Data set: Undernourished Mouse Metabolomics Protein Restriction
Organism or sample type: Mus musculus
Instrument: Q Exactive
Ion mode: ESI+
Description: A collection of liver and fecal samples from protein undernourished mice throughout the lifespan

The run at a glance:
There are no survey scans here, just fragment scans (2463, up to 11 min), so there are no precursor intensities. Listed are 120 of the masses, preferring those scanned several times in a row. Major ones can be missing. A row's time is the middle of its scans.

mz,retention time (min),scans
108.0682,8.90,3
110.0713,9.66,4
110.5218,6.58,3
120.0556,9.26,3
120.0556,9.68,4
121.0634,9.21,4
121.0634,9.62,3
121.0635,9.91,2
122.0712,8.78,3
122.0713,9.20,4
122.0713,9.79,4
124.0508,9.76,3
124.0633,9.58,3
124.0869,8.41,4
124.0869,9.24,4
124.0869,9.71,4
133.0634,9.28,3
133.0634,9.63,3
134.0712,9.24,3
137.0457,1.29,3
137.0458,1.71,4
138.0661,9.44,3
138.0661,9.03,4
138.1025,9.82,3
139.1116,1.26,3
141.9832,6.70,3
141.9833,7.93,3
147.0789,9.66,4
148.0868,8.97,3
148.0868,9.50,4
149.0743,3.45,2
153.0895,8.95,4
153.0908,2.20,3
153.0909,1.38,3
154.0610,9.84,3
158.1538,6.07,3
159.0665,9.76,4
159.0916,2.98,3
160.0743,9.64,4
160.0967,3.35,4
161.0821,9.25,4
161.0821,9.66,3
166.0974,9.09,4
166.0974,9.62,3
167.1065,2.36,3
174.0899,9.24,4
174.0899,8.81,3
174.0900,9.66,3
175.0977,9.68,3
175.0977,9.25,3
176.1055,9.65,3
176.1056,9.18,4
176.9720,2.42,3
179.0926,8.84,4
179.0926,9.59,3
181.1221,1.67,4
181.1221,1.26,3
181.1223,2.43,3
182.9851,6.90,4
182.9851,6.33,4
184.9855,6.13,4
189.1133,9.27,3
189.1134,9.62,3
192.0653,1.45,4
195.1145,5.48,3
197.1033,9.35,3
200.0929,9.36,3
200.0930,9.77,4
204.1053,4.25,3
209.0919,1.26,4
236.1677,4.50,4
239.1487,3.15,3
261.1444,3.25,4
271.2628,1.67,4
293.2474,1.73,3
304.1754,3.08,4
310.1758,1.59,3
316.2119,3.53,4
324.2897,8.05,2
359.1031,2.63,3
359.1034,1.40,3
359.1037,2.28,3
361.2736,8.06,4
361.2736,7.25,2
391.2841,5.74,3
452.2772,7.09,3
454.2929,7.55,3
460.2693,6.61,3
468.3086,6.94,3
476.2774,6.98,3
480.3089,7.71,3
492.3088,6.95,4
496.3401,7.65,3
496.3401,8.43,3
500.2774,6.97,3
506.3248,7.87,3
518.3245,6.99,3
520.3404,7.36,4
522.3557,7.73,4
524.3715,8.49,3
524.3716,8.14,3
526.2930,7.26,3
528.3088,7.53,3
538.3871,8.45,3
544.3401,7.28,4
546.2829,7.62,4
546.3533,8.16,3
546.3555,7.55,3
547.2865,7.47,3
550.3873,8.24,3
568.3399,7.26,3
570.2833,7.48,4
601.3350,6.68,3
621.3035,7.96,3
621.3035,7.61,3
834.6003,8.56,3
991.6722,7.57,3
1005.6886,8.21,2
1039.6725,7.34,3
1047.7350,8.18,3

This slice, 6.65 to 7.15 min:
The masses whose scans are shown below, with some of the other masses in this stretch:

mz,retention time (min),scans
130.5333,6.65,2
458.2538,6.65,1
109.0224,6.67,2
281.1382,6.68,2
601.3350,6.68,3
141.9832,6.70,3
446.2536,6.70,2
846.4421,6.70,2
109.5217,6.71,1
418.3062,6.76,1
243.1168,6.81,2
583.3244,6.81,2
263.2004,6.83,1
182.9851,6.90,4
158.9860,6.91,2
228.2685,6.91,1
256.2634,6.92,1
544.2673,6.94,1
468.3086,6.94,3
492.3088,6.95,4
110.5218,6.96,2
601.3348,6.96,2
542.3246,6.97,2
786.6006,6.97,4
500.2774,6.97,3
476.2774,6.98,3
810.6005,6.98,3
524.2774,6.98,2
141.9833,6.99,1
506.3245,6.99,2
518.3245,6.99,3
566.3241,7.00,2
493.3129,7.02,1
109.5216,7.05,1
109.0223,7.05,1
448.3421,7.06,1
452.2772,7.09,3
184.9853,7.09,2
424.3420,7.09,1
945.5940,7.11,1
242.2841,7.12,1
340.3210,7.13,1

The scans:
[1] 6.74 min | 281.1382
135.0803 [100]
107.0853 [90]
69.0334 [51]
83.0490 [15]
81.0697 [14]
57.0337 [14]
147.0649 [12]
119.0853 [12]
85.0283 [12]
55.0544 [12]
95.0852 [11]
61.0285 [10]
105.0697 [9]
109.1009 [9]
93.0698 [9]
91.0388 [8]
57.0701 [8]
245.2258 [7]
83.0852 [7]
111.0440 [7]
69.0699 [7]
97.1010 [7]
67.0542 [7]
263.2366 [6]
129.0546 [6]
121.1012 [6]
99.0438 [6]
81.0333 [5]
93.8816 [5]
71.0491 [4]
Composition C15H21O5+; not identified further. (p = 1.00).
Peak formulas, by exact mass:
55.0544: C4H7+
57.0337: C3H5O+
57.0701: C4H9+
61.0285: C2H5O2+
67.0542: C5H7+
69.0334: C4H5O+
69.0699: C5H9+
71.0491: C4H7O+
81.0333: C5H5O+
81.0697: C6H9+
83.0490: C5H7O+
83.0852: C6H11+
85.0283: C4H5O2+
91.0388: C3H7O3+
93.0698: C7H9+
95.0852: C7H11+
97.1010: C7H13+
99.0438: C5H7O2+
105.0697: C8H9+
107.0853: C8H11+
109.1009: C8H13+
111.0440: C6H7O2+
119.0853: C9H11+
121.1012: C9H13+
129.0546: C6H9O3+
135.0803: C9H11O+
147.0649: C6H11O4+
Structure candidates for C15H22O6 [M+H-H2O]+, most likely first:
Cc1ccc(C2OC(CO)C(O)C(C(O)CO)O2)cc1C: 0.27
Cc1ccc(C2OCC(O)C(C(O)C(O)CO)O2)cc1C: 0.09
Cc1ccc(C2OCC(O)C(C(O)C(O)CO)O2)c(C)c1: 0.07
none of these: 0.57

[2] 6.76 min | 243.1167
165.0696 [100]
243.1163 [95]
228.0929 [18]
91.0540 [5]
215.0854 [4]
Composition C19H15+; not identified further. (p = 1.00). Likely class: Triphenyl compounds.
Peak formulas, by exact mass:
91.0540: C7H7+
165.0696: C13H9+ (C6H6 lost)
215.0854: C17H11+ (C2H4 lost)
228.0929: C18H12+•
243.1163: C19H15+ precursor

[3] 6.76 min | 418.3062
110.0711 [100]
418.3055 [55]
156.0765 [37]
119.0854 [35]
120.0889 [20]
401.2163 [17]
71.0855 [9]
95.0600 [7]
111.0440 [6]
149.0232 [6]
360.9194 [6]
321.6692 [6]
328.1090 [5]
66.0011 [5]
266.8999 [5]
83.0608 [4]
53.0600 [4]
Likely formula C24H39N3O3 ([M+H]+, ion C24H40N3O3+). (p = 0.95). Likely class: Carboxylic acids and derivatives.
Peak formulas, by exact mass:
71.0855: C5H11+
83.0608: C4H7N2+
95.0600: C5H7N2+
110.0711: C5H8N3+
111.0440: C6H7O2+
119.0854: C9H11+
149.0232: C8H5O3+
156.0765: C6H10N3O2+
418.3055: C24H40N3O3+ precursor

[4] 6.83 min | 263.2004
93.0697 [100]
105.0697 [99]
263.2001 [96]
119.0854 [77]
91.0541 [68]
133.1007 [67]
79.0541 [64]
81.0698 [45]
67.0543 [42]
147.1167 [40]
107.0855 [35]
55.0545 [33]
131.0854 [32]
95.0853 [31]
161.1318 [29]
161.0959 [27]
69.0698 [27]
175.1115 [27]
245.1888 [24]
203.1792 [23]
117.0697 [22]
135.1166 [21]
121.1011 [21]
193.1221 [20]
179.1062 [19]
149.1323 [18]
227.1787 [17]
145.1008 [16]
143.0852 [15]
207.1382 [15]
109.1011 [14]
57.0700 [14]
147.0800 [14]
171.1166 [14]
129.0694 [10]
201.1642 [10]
Composition C17H27O2+; not identified further. (p = 1.00).
Peak formulas, by exact mass:
55.0545: C4H7+
57.0700: C4H9+
67.0543: C5H7+
69.0698: C5H9+
79.0541: C6H7+
81.0698: C6H9+
91.0541: C7H7+
93.0697: C7H9+
95.0853: C7H11+
105.0697: C8H9+
107.0855: C8H11+
109.1011: C8H13+
117.0697: C9H9+
119.0854: C9H11+
121.1011: C9H13+
129.0694: C10H9+
131.0854: C10H11+
133.1007: C10H13+
135.1166: C10H15+
143.0852: C11H11+
145.1008: C11H13+
147.0800: C10H11O+
147.1167: C11H15+
149.1323: C11H17+
161.0959: C11H13O+
161.1318: C12H17+
175.1115: C12H15O+ (C5H12O lost)
179.1062: C11H15O2+ (C6H12 lost)
193.1221: C12H17O2+ (C5H10 lost)
201.1642: C15H21+ (C2H6O2 lost)
203.1792: C15H23+ (C2H4O2 lost)
207.1382: C13H19O2+ (C4H8 lost)
227.1787: C17H23+ (2 H2O lost)
245.1888: C17H25O+ (H2O lost)
263.2001: C17H27O2+ precursor

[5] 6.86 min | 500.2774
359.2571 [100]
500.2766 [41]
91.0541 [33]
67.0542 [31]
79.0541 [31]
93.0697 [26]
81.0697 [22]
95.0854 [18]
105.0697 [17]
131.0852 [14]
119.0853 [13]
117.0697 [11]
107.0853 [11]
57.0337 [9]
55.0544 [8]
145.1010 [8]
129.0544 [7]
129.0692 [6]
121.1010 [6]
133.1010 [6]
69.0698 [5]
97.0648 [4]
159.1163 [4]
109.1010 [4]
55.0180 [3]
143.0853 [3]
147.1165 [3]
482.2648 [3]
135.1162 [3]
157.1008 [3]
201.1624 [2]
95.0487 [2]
Fragments are those of a lysophosphatidylethanolamine. Mass fits LPE 20:5, C25H42NO7P, as [M+H]+.
Peak formulas, by exact mass:
55.0544: C4H7+
57.0337: C3H5O+
67.0542: C5H7+
69.0698: C5H9+
79.0541: C6H7+
81.0697: C6H9+
91.0541: C7H7+
93.0697: C7H9+
95.0854: C7H11+
97.0648: C6H9O+
105.0697: C8H9+
107.0853: C8H11+
117.0697: C9H9+
119.0853: C9H11+
121.1010: C9H13+
129.0544: C6H9O3+
129.0692: C10H9+
131.0852: C10H11+
133.1010: C10H13+
145.1010: C11H13+
159.1163: C12H15+
359.2571: C23H35O3+
500.2766: C25H43NO7P+ precursor

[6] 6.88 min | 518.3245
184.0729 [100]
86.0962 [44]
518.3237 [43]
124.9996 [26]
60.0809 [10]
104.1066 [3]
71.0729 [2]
Lipid: LPC 18:3 (C26H48NO7P, [M+H]+).
Peak formulas, by exact mass:
60.0809: C3H10N+
86.0962: C5H12N+
124.9996: C2H6O4P+
184.0729: C5H15NO4P+
518.3237: C26H49NO7P+ precursor

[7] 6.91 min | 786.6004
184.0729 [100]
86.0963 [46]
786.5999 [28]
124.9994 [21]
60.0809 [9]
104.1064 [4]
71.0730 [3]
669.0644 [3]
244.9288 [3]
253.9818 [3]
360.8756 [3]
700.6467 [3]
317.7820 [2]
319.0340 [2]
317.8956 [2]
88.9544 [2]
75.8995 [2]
Level 3: PC 36:2 | C44H84NO8P | [M+H]+.
Peak formulas, by exact mass:
60.0809: C3H10N+
86.0963: C5H12N+
124.9994: C2H6O4P+
184.0729: C5H15NO4P+
786.5999: C44H85NO8P+ precursor

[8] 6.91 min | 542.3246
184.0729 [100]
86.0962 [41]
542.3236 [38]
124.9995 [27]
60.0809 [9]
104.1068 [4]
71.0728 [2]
LPC 20:5, C28H48NO7P, [M+H]+; lysophosphatidylcholine by its class-specific fragments.
Peak formulas, by exact mass:
60.0809: C3H10N+
86.0962: C5H12N+
124.9995: C2H6O4P+
184.0729: C5H15NO4P+
542.3236: C28H49NO7P+ precursor

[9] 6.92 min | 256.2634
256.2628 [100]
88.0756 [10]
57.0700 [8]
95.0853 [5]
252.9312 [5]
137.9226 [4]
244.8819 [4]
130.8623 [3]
Likely formula C16H33NO ([M+H]+, ion C16H34NO+). (p = 0.95).
Peak formulas, by exact mass:
57.0700: C4H9+
88.0756: C4H10NO+
95.0853: C7H11+
256.2628: C16H34NO+ precursor
Structure candidates for C16H33NO [M+H]+, most likely first:
4-Dodecylmorpholine, CCCCCCCCCCCCN1CCOCC1: 0.22
none of these: 0.78

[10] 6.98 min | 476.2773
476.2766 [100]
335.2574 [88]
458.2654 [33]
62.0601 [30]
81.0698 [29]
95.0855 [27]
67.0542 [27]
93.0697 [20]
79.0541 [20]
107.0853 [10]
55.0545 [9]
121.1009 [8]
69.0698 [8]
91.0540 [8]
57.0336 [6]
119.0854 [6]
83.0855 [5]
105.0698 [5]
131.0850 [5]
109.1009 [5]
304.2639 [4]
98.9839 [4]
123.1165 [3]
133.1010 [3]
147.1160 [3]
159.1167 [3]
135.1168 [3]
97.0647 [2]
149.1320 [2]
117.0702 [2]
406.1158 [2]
LPE 18:3, C23H42NO7P, [M+H]+; lysophosphatidylethanolamine by its class-specific fragments.
Peak formulas, by exact mass:
55.0545: C4H7+
57.0336: C3H5O+
62.0601: C2H8NO+
67.0542: C5H7+
69.0698: C5H9+
79.0541: C6H7+
81.0698: C6H9+
83.0855: C6H11+
91.0540: C7H7+
93.0697: C7H9+
95.0855: C7H11+
98.9839: H4O4P+
105.0698: C8H9+
107.0853: C8H11+
109.1009: C8H13+
119.0854: C9H11+
121.1009: C9H13+
131.0850: C10H11+
304.2639: C20H34NO+
335.2574: C21H35O3+
458.2654: C23H41NO6P+ (H2O lost)
476.2766: C23H43NO7P+ precursor

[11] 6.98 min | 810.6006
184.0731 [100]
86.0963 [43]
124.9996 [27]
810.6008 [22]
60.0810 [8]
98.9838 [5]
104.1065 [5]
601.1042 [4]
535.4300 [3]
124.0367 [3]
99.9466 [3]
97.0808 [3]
Level 3: PC 38:4 | C46H84NO8P | [M+H]+.
Peak formulas, by exact mass:
60.0810: C3H10N+
86.0963: C5H12N+
98.9838: H4O4P+
104.1065: C5H14NO+
124.9996: C2H6O4P+
184.0731: C5H15NO4P+
810.6008: C46H85NO8P+ precursor

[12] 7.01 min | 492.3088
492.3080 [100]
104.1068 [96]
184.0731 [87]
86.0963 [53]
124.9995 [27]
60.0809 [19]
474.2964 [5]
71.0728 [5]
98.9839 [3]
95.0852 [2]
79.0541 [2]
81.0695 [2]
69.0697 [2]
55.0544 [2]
LPC 16:2, C24H46NO7P, [M+H]+; lysophosphatidylcholine by its class-specific fragments.
Peak formulas, by exact mass:
60.0809: C3H10N+
86.0963: C5H12N+
104.1068: C5H14NO+
124.9995: C2H6O4P+
184.0731: C5H15NO4P+
474.2964: C24H45NO6P+ (H2O lost)
492.3080: C24H47NO7P+ precursor

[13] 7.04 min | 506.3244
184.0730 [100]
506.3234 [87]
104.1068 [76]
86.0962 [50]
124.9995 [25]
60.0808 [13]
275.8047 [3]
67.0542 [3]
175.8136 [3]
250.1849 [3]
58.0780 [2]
[M+H]+ of LPC 17:2, C25H48NO7P (rule-based lipid annotation).
Peak formulas, by exact mass:
60.0808: C3H10N+
86.0962: C5H12N+
104.1068: C5H14NO+
124.9995: C2H6O4P+
184.0730: C5H15NO4P+
506.3234: C25H49NO7P+ precursor

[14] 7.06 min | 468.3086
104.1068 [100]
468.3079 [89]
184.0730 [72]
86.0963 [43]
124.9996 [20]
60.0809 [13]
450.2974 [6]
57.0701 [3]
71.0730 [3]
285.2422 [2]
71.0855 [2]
Lipid: LPC 14:0 (C22H46NO7P, [M+H]+).
Peak formulas, by exact mass:
60.0809: C3H10N+
86.0963: C5H12N+
104.1068: C5H14NO+
124.9996: C2H6O4P+
184.0730: C5H15NO4P+
450.2974: C22H45NO6P+ (H2O lost)
468.3079: C22H47NO7P+ precursor

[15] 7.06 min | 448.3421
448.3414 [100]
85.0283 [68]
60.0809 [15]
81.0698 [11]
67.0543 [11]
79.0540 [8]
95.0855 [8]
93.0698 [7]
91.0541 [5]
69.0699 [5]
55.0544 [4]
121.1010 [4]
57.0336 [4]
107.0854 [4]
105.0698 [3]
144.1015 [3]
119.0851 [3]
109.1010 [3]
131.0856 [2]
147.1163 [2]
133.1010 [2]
Lipid CAR 20:4 (C27H45NO4, [M+H]+), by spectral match. Belongs to acylcarnitine.
Peak formulas, by exact mass:
55.0544: C4H7+
57.0336: C3H5O+
60.0809: C3H10N+
67.0543: C5H7+
69.0699: C5H9+
79.0540: C6H7+
81.0698: C6H9+
85.0283: C4H5O2+
91.0541: C7H7+
93.0698: C7H9+
95.0855: C7H11+
105.0698: C8H9+
107.0854: C8H11+
109.1010: C8H13+
119.0851: C9H11+
121.1010: C9H13+
131.0856: C10H11+
133.1010: C10H13+
144.1015: C7H14NO2+
448.3414: C27H46NO4+ precursor

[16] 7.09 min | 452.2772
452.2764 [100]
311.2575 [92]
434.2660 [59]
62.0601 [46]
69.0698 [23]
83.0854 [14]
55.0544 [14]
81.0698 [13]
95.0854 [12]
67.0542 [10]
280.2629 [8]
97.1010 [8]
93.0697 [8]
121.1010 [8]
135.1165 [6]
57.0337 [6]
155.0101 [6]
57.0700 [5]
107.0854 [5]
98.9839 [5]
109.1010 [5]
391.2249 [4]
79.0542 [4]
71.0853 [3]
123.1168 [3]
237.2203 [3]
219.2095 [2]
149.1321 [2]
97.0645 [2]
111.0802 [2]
LPE 16:1, C21H42NO7P, [M+H]+; lysophosphatidylethanolamine by its class-specific fragments.
Peak formulas, by exact mass:
55.0544: C4H7+
57.0337: C3H5O+
57.0700: C4H9+
62.0601: C2H8NO+
67.0542: C5H7+
69.0698: C5H9+
79.0542: C6H7+
81.0698: C6H9+
83.0854: C6H11+
93.0697: C7H9+
95.0854: C7H11+
97.1010: C7H13+
98.9839: H4O4P+
107.0854: C8H11+
109.1010: C8H13+
121.1010: C9H13+
135.1165: C10H15+
155.0101: C3H8O5P+
280.2629: C18H34NO+
311.2575: C19H35O3+
391.2249: C19H36O6P+ (C2H7NO lost)
434.2660: C21H41NO6P+ (H2O lost)
452.2764: C21H43NO7P+ precursor

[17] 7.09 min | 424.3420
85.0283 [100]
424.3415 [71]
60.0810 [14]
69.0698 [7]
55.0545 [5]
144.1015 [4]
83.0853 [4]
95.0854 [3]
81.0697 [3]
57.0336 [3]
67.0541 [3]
Composition C25H46NO4+; not identified further. (p = 1.00). Likely class: Fatty Acyls.
Peak formulas, by exact mass:
55.0545: C4H7+
60.0810: C3H10N+
69.0698: C5H9+
85.0283: C4H5O2+
424.3415: C25H46NO4+ precursor

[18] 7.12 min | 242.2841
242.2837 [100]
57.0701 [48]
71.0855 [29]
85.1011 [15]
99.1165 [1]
Composition C16H36N+; not identified further. (p = 1.00). Likely class: Organonitrogen compounds.
Peak formulas, by exact mass:
57.0701: C4H9+
71.0855: C5H11+
85.1011: C6H13+
242.2837: C16H36N+ precursor

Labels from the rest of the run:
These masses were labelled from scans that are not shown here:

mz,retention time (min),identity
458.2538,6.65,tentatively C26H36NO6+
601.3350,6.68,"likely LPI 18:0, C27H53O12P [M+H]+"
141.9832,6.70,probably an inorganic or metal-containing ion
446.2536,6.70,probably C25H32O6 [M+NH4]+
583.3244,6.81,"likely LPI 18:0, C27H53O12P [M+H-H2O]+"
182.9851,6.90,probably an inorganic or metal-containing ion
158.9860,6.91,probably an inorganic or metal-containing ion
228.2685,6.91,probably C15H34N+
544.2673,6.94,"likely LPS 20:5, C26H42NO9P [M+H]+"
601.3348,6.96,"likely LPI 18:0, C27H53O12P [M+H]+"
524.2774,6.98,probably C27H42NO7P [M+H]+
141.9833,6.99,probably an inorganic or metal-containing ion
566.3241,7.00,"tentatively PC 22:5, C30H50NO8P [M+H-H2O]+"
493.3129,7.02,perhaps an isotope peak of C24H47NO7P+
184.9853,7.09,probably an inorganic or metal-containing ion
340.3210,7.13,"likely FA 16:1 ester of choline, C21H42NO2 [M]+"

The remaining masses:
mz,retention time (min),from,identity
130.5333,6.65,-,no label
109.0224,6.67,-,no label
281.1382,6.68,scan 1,C15H21O5+
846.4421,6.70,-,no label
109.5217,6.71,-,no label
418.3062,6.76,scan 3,probably C24H39N3O3 [M+H]+
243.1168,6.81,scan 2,C19H15+
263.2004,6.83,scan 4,C17H27O2+
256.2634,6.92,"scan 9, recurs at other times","probably C16H33NO [M+H]+ (perhaps background, or a peak's tail)"
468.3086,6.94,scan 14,"LPC 14:0, C22H46NO7P [M+H]+"
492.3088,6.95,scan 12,"LPC 16:2, C24H46NO7P [M+H]+"
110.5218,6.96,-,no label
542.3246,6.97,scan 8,"LPC 20:5, C28H48NO7P [M+H]+"
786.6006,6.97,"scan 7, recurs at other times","PC 36:2, C44H84NO8P [M+H]+ (perhaps background, or a peak's tail)"
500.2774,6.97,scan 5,"LPE 20:5, C25H42NO7P [M+H]+"
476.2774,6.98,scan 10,"LPE 18:3, C23H42NO7P [M+H]+"
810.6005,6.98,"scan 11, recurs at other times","PC 38:4, C46H84NO8P [M+H]+ (perhaps background, or a peak's tail)"
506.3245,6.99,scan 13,"LPC 17:2, C25H48NO7P [M+H]+"
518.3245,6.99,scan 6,"LPC 18:3, C26H48NO7P [M+H]+"
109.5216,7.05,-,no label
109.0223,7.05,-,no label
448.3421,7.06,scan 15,"putatively CAR 20:4, C27H45NO4 [M+H]+"
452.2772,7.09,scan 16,"LPE 16:1, C21H42NO7P [M+H]+"
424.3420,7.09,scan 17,C25H46NO4+
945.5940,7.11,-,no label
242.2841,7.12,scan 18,C16H36N+